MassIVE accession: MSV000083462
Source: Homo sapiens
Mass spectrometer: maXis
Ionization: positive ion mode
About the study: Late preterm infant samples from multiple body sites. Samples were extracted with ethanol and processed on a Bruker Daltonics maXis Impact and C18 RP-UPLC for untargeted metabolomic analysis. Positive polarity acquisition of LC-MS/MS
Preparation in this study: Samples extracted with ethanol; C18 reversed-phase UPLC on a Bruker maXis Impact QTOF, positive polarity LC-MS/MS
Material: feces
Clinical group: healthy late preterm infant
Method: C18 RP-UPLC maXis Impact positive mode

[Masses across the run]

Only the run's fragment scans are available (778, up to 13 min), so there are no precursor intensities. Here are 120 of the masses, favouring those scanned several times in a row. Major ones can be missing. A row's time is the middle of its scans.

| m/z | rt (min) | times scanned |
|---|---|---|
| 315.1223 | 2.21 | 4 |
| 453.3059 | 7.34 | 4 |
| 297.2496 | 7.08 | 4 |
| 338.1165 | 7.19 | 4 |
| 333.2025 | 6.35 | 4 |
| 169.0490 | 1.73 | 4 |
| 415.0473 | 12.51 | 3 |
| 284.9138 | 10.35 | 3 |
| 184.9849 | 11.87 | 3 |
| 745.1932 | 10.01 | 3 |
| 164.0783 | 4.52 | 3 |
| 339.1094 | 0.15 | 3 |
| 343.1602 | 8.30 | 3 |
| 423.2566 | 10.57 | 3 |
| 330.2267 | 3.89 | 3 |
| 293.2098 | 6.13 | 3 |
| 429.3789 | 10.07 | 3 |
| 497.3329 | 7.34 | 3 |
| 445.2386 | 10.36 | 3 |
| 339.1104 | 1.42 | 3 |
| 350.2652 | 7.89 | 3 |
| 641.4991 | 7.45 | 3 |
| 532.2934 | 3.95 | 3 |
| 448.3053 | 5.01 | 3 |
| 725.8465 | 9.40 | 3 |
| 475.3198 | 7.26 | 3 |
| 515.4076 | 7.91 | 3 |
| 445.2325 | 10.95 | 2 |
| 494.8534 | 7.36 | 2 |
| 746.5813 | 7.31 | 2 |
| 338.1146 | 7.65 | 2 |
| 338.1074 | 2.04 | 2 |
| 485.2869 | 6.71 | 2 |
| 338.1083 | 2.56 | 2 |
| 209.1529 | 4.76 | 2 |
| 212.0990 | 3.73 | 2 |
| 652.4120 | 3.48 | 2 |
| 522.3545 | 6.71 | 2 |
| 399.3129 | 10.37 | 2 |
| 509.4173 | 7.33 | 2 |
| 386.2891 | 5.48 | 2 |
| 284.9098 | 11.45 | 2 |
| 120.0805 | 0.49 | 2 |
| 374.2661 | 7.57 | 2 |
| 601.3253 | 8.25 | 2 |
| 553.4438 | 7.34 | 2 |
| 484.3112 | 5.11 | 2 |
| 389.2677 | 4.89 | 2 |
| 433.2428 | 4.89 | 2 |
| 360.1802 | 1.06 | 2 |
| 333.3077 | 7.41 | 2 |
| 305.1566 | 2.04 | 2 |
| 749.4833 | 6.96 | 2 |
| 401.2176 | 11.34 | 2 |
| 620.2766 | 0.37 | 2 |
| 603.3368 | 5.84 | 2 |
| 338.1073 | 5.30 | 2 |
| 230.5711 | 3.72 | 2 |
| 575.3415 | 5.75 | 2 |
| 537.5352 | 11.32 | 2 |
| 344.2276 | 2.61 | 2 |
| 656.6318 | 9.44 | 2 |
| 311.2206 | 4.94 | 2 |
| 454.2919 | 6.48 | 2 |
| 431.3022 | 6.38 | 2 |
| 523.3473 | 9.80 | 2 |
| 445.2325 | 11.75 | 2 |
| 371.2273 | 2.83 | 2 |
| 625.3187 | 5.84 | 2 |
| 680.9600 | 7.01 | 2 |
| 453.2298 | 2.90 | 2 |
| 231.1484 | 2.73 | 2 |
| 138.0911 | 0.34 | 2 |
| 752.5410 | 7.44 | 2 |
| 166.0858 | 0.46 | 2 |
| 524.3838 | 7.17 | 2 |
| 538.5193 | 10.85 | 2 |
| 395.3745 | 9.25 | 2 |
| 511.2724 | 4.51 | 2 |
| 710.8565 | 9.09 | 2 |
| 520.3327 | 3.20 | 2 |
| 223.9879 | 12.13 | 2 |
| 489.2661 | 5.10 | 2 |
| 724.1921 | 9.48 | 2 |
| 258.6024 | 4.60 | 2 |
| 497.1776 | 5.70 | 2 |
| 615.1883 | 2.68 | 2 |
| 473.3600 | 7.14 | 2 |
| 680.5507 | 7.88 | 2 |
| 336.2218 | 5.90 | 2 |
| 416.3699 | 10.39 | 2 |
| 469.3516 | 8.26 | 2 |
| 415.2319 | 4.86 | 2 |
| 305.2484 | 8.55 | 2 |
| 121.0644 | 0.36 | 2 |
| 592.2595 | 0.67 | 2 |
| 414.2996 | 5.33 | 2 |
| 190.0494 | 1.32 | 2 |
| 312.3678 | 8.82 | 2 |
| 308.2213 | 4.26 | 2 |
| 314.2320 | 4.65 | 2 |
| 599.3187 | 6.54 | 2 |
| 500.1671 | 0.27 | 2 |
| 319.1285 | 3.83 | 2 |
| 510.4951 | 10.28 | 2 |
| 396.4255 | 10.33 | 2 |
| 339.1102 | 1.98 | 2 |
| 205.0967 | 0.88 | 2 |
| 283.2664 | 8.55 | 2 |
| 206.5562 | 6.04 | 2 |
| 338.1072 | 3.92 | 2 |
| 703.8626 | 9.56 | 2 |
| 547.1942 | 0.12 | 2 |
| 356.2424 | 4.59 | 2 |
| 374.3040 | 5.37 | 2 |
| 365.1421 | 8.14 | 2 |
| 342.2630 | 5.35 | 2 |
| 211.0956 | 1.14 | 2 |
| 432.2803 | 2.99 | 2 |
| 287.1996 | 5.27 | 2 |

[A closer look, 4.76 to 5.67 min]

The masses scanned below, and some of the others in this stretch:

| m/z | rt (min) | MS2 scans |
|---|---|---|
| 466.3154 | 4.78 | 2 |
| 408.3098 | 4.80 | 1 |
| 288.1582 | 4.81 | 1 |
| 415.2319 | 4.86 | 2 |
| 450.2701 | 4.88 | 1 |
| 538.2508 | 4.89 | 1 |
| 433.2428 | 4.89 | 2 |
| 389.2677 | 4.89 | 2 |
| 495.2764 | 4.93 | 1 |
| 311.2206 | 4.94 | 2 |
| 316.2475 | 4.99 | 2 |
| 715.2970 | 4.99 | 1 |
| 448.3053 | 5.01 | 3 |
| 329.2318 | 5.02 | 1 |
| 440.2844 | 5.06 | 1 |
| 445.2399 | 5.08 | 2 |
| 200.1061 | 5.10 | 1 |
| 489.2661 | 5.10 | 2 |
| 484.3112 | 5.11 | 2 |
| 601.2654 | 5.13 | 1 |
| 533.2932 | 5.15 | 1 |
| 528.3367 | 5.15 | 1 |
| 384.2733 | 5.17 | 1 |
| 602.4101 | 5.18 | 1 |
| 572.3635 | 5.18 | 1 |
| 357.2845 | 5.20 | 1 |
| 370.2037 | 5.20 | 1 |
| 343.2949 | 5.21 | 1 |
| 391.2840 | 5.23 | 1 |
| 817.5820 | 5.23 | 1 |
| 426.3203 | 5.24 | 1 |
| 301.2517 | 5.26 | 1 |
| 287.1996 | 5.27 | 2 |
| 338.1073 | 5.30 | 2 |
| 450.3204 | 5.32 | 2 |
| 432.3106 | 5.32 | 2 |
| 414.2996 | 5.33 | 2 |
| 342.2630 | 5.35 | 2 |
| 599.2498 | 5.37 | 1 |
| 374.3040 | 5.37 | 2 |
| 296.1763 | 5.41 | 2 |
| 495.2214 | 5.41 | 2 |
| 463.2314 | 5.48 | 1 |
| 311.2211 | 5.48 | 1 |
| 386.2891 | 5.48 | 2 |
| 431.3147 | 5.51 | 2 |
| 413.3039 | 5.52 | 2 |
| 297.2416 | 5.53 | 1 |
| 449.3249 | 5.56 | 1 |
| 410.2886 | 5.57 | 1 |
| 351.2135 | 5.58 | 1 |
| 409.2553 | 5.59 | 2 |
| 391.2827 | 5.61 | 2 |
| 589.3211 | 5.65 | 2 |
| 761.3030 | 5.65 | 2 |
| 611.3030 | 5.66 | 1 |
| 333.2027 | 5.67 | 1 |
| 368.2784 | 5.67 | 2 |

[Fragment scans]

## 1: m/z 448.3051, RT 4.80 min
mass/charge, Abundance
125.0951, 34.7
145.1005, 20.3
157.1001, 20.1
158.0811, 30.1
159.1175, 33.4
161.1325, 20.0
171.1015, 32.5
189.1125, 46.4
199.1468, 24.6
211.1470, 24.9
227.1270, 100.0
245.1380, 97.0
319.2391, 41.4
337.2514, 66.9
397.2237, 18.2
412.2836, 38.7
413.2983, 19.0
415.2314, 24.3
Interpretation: Neutral losses: 2 H2O to 412.2836. Ion formula C26H42NO5+; adduct and structure open. Estimated probability 0.98. Class: Steroids and steroid derivatives. A better scan would help confirm this.

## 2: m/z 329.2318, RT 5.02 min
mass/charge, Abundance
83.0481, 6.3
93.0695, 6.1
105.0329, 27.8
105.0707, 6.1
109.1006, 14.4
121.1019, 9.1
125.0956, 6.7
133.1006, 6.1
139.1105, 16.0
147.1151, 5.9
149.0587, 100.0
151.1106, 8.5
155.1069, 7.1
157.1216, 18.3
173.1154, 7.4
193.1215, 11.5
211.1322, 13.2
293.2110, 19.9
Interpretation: Neutral losses: 2 H2O to 293.2110. Assigned product ions: 149.0587 C9H9O2+, 105.0329 C7H5O+. Tentatively the lipid FA 18:2;O3 (C18H32O5, [M+H]+). Estimated probability 0.58.

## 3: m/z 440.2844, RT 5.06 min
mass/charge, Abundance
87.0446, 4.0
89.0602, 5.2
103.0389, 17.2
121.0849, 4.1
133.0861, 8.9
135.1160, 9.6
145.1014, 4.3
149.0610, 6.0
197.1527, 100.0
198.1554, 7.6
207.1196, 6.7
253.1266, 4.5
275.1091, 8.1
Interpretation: Assigned ions: 197.1527 C12H21O2+, 103.0389 C4H7O3+. C20H42NO9+; most likely C20H38O9 as [M+NH4]+. No structure assigned. Estimated probability 0.77.

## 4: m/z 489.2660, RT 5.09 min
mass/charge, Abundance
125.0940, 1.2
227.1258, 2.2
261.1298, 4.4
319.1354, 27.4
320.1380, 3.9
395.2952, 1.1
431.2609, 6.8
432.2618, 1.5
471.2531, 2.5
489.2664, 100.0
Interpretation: C22H42NaO10+; most likely C22H42O10 as [M+Na]+. No structure assigned. Estimated probability 0.76.

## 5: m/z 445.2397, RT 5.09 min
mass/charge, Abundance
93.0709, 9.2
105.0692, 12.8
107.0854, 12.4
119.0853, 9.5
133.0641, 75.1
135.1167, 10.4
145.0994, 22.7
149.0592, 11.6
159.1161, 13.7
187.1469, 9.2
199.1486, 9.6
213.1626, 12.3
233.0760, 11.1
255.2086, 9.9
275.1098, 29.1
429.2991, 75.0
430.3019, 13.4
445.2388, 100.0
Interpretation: Comes out with scan 3, and the two masses fit one molecule, C20H38O9, as [M+NH4]+ there and [M+Na]+ here. So this ion is probably C20H38NaO9+.

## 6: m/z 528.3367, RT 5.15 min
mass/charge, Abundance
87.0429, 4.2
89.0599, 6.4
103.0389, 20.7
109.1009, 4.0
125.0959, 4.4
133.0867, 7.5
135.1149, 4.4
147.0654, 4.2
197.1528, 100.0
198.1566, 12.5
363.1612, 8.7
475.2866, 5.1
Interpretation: C24H50NO11+; most likely C24H46O11 as [M+NH4]+. No structure assigned. Estimated probability 0.89.

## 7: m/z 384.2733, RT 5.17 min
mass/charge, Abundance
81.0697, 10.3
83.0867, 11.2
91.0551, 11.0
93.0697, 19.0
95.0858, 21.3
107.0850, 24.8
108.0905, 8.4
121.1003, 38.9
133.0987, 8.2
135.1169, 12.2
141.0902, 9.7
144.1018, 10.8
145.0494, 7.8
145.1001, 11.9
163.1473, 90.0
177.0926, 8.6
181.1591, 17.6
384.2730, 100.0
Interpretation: Fragments: 163.1473 C12H19+, 121.1003 C9H13+, 107.0850 C8H11+, 95.0858 C7H11+. Ion formula C21H38NO5+; adduct and structure open. Estimated probability 0.97.

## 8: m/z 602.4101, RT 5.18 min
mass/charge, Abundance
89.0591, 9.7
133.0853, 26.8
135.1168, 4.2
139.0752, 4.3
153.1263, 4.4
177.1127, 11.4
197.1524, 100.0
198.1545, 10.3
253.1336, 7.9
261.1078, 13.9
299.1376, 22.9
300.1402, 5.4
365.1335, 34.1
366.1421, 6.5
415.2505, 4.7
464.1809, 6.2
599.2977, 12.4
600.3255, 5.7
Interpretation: Assigned ions: 197.1524 C12H21O2+, 133.0853 C6H13O3+, 89.0591 C4H9O2+. Tentative composition C28H60NO12+. Estimated probability 0.51.

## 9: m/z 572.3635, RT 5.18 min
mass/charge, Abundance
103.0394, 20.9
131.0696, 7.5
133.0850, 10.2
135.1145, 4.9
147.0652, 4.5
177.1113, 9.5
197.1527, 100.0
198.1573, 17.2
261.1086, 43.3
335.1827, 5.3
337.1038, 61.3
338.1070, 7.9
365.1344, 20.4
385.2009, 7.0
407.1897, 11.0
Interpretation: Ion formula C26H54NO12+; adduct and structure open. A better scan would help confirm this. Much of the strong signal is not assigned to this ion.

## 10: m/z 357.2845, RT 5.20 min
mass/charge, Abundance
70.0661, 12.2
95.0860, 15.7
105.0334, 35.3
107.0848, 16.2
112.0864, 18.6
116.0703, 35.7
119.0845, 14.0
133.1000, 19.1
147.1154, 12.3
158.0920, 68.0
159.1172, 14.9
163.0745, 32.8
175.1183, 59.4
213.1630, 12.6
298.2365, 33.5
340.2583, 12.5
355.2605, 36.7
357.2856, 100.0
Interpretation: Neutral losses: NH3 to 340.2583. Fragment formulas: 175.1183 C6H15N4O2+, 158.0920 C6H12N3O2+, 116.0703 C5H10NO2+, 105.0334 C7H5O+. [M+H]+ of C18H36N4O3; probably Arg-C12:0, CCCCCCCCCCCC(=O)NC(CCCNC(=N)N)C(=O)O or a near isomer. Estimated probability 0.74. Class: Carboxylic acids and derivatives.
Ranked candidates for C18H36N4O3 [M+H]+: Arg-C12:0, CCCCCCCCCCCC(=O)NC(CCCNC(=N)N)C(=O)O (0.33) | other (0.67)

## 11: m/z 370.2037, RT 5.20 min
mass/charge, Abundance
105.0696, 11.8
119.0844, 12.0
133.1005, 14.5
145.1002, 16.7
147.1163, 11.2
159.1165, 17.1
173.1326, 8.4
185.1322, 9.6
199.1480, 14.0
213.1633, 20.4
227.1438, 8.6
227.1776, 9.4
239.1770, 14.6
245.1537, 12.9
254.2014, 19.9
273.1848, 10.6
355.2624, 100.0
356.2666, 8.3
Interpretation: Ion formula C19H32NO4S+; adduct and structure open. A better scan would help confirm this. Estimated probability 0.97.

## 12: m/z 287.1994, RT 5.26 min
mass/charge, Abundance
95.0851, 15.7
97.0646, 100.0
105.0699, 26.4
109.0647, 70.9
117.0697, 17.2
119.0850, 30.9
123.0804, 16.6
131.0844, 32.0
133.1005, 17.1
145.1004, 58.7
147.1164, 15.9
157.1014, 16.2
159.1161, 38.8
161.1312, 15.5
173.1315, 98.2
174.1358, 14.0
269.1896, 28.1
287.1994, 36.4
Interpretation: C19H27O2+; most likely C19H26O2 as [M+H]+. No structure assigned. Estimated probability 0.93.
Ranked candidates for C19H26O2 [M+H]+: CC12CCC3C(CCC4=CC(=O)CCC43C)C1=CCC2O (0.45) | CC1CC2=CC(=O)CCC2C2CCC3(C)C(=O)CCC3C12 (0.05) | CC1CC2C(CCC3(C)C(=O)CCC23)C2CCC(=O)C=C12 (0.04) | other (0.46)

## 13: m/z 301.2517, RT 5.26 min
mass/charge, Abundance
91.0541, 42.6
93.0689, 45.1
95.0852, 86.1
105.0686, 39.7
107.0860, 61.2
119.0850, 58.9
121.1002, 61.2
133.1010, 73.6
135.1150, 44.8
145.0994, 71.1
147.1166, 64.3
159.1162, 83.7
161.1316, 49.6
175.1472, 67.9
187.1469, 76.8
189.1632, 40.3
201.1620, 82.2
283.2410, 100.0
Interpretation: Fragment formulas: 283.2410 C21H31+, 187.1469 C14H19+, 175.1472 C13H19+, 159.1162 C12H15+, 133.1010 C10H13+, 95.0852 C7H11+. Ion formula C21H33O+; adduct and structure open. Estimated probability 1.00. Class: Steroids and steroid derivatives.

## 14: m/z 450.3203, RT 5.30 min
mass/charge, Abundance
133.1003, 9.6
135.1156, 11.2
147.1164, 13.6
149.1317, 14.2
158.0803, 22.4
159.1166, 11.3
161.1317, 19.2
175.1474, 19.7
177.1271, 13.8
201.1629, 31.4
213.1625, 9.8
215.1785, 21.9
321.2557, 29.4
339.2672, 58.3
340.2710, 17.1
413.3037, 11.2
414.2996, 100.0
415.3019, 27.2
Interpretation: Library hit: Glycoursodeoxycholic acid; C26H43NO5; [M+H]+; CC12CCC(O)CC1CC(O)C1C2CCC2(C)C(C(C)CCC(=O)NCC(=O)O)CCC12. Alternative with the same formula: glycodeoxycholic acid (CC(CCC(=O)NCC(=O)O)C1CCC2C3CCC4CC(O)CCC4(C)C3CC(O)C12C). Belongs to Lipids and lipid-like molecules / Steroids and steroid derivatives.

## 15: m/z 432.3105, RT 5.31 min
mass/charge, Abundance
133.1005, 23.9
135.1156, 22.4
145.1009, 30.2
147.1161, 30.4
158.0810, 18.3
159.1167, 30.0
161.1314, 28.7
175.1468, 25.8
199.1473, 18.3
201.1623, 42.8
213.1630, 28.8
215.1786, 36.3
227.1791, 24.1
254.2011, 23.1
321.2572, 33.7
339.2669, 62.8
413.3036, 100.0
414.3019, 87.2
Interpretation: Appears at about the same time as scan 14, and together they fit one molecule, C26H43NO5, as [M+H]+ there and [M+H-H2O]+ here. That would make the ion C26H42NO4+.

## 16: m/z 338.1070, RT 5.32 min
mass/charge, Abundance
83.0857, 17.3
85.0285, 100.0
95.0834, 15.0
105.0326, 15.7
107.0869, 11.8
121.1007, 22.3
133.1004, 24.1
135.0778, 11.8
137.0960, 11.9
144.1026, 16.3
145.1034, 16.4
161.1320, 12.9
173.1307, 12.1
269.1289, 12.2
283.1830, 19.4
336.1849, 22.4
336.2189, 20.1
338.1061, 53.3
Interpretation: [M+Na]+ of C18H18O5; best candidate, uncertain: Diethylene glycol dibenzoate, O=C(OCCOCCOC(=O)c1ccccc1)c1ccccc1. What was isolated is the M+1 isotope of that ion. Estimated probability 0.59.

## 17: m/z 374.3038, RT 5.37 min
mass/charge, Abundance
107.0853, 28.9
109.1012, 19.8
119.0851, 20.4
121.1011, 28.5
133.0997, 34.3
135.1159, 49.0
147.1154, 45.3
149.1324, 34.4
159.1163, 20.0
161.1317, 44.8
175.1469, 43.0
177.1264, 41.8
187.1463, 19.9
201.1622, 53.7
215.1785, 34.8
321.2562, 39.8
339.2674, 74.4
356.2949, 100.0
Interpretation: Level 3: related to the [M+H-H2O]+ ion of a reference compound, CC(CCC(=O)O)C1CCC2C3CCC4C(O)C(O)CCC4(C)C3CCC12C, with +HN -O (-0.9840 Da). That gives C24H40NO2+. Probably O replaced by NH (such as acid to amide); the site is not known. The scaffold is a hypothesis.

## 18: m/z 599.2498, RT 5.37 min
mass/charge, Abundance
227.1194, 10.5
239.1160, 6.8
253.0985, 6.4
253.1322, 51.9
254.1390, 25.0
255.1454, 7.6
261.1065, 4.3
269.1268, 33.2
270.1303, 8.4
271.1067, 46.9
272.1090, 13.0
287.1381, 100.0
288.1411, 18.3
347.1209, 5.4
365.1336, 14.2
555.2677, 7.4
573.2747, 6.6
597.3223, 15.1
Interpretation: Tentative composition C33H35N4O7+. A better scan would help confirm this. Estimated probability 0.72.
Ranked candidates for C33H34N4O7 [M+H]+: C=CC1=C(C)C(=Cc2[nH]c(C(=O)c3[nH]c(C=C4NC(=O)C(C)=C4C=C)c(C)c3CCC(=O)O)c(CCC(=O)O)c2C)NC1=O (0.12) | other (0.88)

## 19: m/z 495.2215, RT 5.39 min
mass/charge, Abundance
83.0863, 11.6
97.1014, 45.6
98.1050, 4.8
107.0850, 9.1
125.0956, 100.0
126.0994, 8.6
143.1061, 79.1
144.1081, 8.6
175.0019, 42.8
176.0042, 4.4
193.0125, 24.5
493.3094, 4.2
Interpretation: Formula candidates: C25H35O10+ 0.69. Assuming C25H35O10+: fragments: 193.0125 C9H5O5+, 143.1061 C8H15O2+, 125.0956 C8H13O+, 97.1014 C7H13+. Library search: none.

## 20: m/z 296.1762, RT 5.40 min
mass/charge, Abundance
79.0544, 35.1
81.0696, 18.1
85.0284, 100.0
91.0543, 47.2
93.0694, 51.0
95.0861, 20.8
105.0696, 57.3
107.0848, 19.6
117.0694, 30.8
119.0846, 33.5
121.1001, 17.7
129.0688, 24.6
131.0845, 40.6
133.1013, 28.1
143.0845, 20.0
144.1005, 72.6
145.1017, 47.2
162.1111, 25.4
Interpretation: Low-mass fragments fit 131.0845 C10H11+, 105.0696 C8H9+, 93.0694 C7H9+, 91.0543 C7H7+, 85.0284 C4H5O2+. Possible markers: 91.0543 (benzyl or tropylium). No formula scored well. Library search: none.

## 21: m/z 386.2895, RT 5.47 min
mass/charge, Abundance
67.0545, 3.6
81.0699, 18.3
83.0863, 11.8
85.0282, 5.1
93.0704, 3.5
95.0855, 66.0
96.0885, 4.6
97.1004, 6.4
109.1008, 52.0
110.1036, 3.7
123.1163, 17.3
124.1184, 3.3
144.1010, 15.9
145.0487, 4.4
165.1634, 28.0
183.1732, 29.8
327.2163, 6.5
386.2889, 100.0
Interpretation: Peaks explained: 183.1732 C12H23O+, 165.1634 C12H21+, 123.1163 C9H15+, 109.1008 C8H13+, 95.0855 C7H11+, 81.0699 C6H9+. C21H40NO5+; most likely C21H39NO5 as [M+H]+. No structure assigned. Estimated probability 0.85.

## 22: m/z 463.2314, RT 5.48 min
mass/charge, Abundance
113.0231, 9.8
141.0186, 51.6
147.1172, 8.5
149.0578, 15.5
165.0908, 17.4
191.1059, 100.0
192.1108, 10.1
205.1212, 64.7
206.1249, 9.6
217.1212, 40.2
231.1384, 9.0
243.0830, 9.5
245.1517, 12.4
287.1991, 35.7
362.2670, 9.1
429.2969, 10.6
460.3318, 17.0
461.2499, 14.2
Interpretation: Neutral losses: C6H8O6 to 287.1991. Low-mass fragments fit 165.0908 C10H13O2+, 113.0231 C5H5O3+. No formula scored well. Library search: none.

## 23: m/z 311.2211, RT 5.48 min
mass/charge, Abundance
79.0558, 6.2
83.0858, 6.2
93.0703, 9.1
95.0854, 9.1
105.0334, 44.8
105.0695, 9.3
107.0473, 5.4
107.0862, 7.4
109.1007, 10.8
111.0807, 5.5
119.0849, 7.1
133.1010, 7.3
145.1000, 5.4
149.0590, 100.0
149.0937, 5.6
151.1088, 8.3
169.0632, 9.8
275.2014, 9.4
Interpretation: Assigned ions: 149.0590 C9H9O2+, 105.0334 C7H5O+. Tentative composition C18H31O4+. Estimated probability 0.82.

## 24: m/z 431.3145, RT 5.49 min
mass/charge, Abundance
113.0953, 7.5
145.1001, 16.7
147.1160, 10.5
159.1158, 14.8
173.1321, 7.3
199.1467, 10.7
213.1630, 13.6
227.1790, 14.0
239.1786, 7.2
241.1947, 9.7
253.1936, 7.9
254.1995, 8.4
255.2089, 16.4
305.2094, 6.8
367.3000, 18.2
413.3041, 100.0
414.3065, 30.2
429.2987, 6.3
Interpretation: Assigned product ions: 413.3041 C27H41O3+, 255.2089 C19H27+, 145.1001 C11H13+. Level 2: C27H46O6 | [M+H-2H2O]+ | CC(CCCC(CO)C(=O)O)C1CCC2C3C(O)CC4CC(O)CCC4(C)C3CC(O)C12C

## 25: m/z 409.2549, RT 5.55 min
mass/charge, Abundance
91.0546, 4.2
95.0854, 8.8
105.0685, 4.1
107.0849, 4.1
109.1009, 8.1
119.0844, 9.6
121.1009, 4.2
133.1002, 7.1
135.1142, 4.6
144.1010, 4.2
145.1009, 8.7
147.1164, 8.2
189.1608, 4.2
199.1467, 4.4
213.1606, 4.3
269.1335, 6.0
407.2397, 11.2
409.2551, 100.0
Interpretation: Low-mass fragments fit 147.1164 C11H15+, 145.1009 C11H13+, 119.0844 C9H11+, 109.1009 C8H13+, 95.0854 C7H11+. No formula scored well. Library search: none.

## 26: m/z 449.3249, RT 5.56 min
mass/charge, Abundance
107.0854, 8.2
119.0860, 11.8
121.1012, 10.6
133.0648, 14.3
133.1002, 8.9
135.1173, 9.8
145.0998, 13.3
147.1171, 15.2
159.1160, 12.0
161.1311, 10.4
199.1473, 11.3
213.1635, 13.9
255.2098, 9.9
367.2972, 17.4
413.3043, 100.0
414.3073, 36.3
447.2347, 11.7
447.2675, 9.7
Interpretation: Appears at about the same time as scan 24, and together they fit one molecule, C27H46O6, as [M+H-2H2O]+ there and [M+H-H2O]+ here. Neutral losses: 2 H2O to 413.3043. Fragment formulas: 413.3043 C27H41O3+, 367.2972 C26H39O+. [M+H-H2O]+ of C27H46O6; probably CC(CCCC(CO)C(=O)O)C1CCC2C3C(O)CC4CC(O)CCC4(C)C3CC(O)C12C or a near isomer. Estimated probability 0.71. Class: Steroids and steroid derivatives.

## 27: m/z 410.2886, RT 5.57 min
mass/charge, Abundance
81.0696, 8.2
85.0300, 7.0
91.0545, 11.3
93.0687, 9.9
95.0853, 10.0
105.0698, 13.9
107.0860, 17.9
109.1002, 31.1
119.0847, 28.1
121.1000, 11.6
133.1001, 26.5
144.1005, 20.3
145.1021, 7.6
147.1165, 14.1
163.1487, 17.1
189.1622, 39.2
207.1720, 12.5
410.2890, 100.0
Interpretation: Fragments: 189.1622 C14H21+, 119.0847 C9H11+, 109.1002 C8H13+. C23H40NO5+; most likely C23H39NO5 as [M+H]+. No structure assigned. Estimated probability 0.81.

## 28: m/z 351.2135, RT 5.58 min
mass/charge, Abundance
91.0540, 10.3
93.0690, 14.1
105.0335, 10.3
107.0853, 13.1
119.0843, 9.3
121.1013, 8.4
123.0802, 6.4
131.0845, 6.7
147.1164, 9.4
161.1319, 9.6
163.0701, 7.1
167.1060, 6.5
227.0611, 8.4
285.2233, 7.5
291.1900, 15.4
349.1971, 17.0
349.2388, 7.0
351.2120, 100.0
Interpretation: Tentative composition C18H32NaO5+. A better scan would help confirm this. Estimated probability 0.74.

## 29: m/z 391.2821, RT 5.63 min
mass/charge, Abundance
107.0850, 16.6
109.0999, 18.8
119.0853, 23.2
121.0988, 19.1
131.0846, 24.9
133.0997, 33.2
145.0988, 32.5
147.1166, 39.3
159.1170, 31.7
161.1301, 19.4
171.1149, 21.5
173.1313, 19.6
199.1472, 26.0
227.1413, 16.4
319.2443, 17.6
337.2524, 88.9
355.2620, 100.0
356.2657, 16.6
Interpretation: Assigned ions: 355.2620 C24H35O2+, 337.2524 C24H33O+, 199.1472 C15H19+, 159.1170 C12H15+, 147.1166 C11H15+, 133.0997 C10H13+. Ion formula C24H39O4+; adduct and structure open. Estimated probability 1.00. Class: Steroids and steroid derivatives.

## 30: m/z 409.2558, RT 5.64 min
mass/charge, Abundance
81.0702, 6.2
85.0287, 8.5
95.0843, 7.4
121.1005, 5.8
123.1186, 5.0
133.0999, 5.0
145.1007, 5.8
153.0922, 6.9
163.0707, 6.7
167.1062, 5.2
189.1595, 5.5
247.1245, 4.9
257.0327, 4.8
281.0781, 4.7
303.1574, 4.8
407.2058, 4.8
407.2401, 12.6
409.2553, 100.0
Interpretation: Tentative composition C23H37O6+. A better scan would help confirm this.

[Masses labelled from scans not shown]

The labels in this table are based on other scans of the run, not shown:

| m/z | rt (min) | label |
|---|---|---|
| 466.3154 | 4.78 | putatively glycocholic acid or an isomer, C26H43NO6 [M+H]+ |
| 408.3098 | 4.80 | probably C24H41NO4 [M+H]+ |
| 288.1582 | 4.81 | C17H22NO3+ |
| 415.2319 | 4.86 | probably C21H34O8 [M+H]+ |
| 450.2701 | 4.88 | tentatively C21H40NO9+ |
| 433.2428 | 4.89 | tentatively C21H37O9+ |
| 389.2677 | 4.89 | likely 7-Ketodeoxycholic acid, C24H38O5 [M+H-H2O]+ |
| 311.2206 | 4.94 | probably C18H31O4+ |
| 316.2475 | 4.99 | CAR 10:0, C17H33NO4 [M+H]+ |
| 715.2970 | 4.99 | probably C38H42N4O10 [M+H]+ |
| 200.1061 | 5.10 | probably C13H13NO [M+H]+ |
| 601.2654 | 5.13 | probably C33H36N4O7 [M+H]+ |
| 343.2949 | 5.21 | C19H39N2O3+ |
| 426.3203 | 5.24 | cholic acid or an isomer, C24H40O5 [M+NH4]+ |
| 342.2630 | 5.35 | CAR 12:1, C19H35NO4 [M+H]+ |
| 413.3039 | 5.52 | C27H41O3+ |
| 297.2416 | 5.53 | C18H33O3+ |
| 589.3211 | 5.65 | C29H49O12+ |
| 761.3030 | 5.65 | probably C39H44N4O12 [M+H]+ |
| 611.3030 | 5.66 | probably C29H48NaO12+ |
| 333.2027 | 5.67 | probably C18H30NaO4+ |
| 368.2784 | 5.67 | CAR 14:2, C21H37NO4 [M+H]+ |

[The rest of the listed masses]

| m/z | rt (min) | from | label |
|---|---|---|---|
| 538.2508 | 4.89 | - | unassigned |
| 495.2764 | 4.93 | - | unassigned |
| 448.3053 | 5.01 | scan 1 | probably C26H42NO5+ |
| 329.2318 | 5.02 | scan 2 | tentatively FA 18:2;O3, C18H32O5 [M+H]+ |
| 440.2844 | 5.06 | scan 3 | probably C20H38O9 [M+NH4]+ |
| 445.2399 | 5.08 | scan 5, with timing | probably [M+Na]+ of the molecule that gives 440.2844 (C20H38O9) |
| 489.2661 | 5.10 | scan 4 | probably C22H42O10 [M+Na]+ |
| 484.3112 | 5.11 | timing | probably [M+NH4]+ of the molecule that gives 489.2661 (C22H42O10) |
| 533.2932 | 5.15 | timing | probably [M+Na]+ of the molecule that gives 528.3367 (C24H46O11) |
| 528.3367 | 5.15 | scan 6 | probably C24H46O11 [M+NH4]+ |
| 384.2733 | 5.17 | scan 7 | C21H38NO5+ |
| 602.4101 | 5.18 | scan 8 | tentatively C28H60NO12+ |
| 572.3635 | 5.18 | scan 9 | probably C26H54NO12+ (the spectrum may be mixed) |
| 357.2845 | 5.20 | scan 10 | likely Arg-C12:0 or an isomer, C18H36N4O3 [M+H]+ |
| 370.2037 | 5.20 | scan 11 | probably C19H32NO4S+ |
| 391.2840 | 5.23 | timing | probably [M+H-H2O]+ of the molecule that gives 426.3203 (cholic acid or an isomer) |
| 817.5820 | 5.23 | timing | probably [2M+H]+ of the molecule that gives 426.3203 (cholic acid or an isomer) |
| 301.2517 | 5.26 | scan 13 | C21H33O+ |
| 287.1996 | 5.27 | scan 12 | probably C19H26O2 [M+H]+ |
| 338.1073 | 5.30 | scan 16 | perhaps an isotope peak of C18H18NaO5+ |
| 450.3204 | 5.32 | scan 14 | putatively Glycoursodeoxycholic acid or an isomer, C26H43NO5 [M+H]+ |
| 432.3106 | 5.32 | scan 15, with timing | probably [M+H-H2O]+ of the molecule that gives 450.3204 (putatively Glycoursodeoxycholic acid or an isomer) |
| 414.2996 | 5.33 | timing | probably [M+H-2H2O]+ of the molecule that gives 450.3204 (putatively Glycoursodeoxycholic acid or an isomer) |
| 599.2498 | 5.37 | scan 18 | tentatively C33H35N4O7+ |
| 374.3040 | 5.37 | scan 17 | C24H40NO2+ |
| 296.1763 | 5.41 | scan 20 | unassigned |
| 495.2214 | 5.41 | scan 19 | unassigned |
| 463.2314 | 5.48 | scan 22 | unassigned |
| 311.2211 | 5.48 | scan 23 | tentatively C18H31O4+ |
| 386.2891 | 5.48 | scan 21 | probably C21H39NO5 [M+H]+ |
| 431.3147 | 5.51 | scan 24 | putatively CC(CCCC(CO)C(=O)O)C1CCC2C3C(O)CC4CC(O)CCC4(C)C3CC(O)C12C, C27H46O6 [M+H-2H2O]+ |
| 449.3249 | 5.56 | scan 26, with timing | probably [M+H-H2O]+ of the molecule that gives 431.3147 (C27H46O6) |
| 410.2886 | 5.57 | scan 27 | probably C23H39NO5 [M+H]+ |
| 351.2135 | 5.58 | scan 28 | tentatively C18H32NaO5+ |
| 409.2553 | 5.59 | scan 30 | tentatively C23H37O6+ |
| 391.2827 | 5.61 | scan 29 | C24H39O4+ |

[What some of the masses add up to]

- At 5.06 min, 2 masses probably come from one molecule, C20H38O9: 440.2844 [M+NH4]+ and 445.2399 [M+Na]+.
- At 5.10 min, 2 masses probably come from one molecule, C22H42O10: 489.2661 [M+Na]+ and 484.3112 [M+NH4]+.
- At 5.15 min, 2 masses probably come from one molecule, C24H46O11: 528.3367 [M+NH4]+ and 533.2932 [M+Na]+.
- At 5.24 min, 3 masses probably come from one molecule, cholic acid or an isomer (C24H40O5): 426.3203 [M+NH4]+, 391.2840 [M+H-H2O]+ and 817.5820 [2M+H]+.
- At 5.32 min, 3 masses probably come from one molecule, putatively Glycoursodeoxycholic acid or an isomer (C26H43NO5): 450.3204 [M+H]+, 432.3106 [M+H-H2O]+ and 414.2996 [M+H-2H2O]+.
- At 5.51 min, 2 masses probably come from one molecule, putatively CC(CCCC(CO)C(=O)O)C1CCC2C3C(O)CC4CC(O)CCC4(C)C3CC(O)C12C (C27H46O6): 431.3147 [M+H-2H2O]+ and 449.3249 [M+H-H2O]+.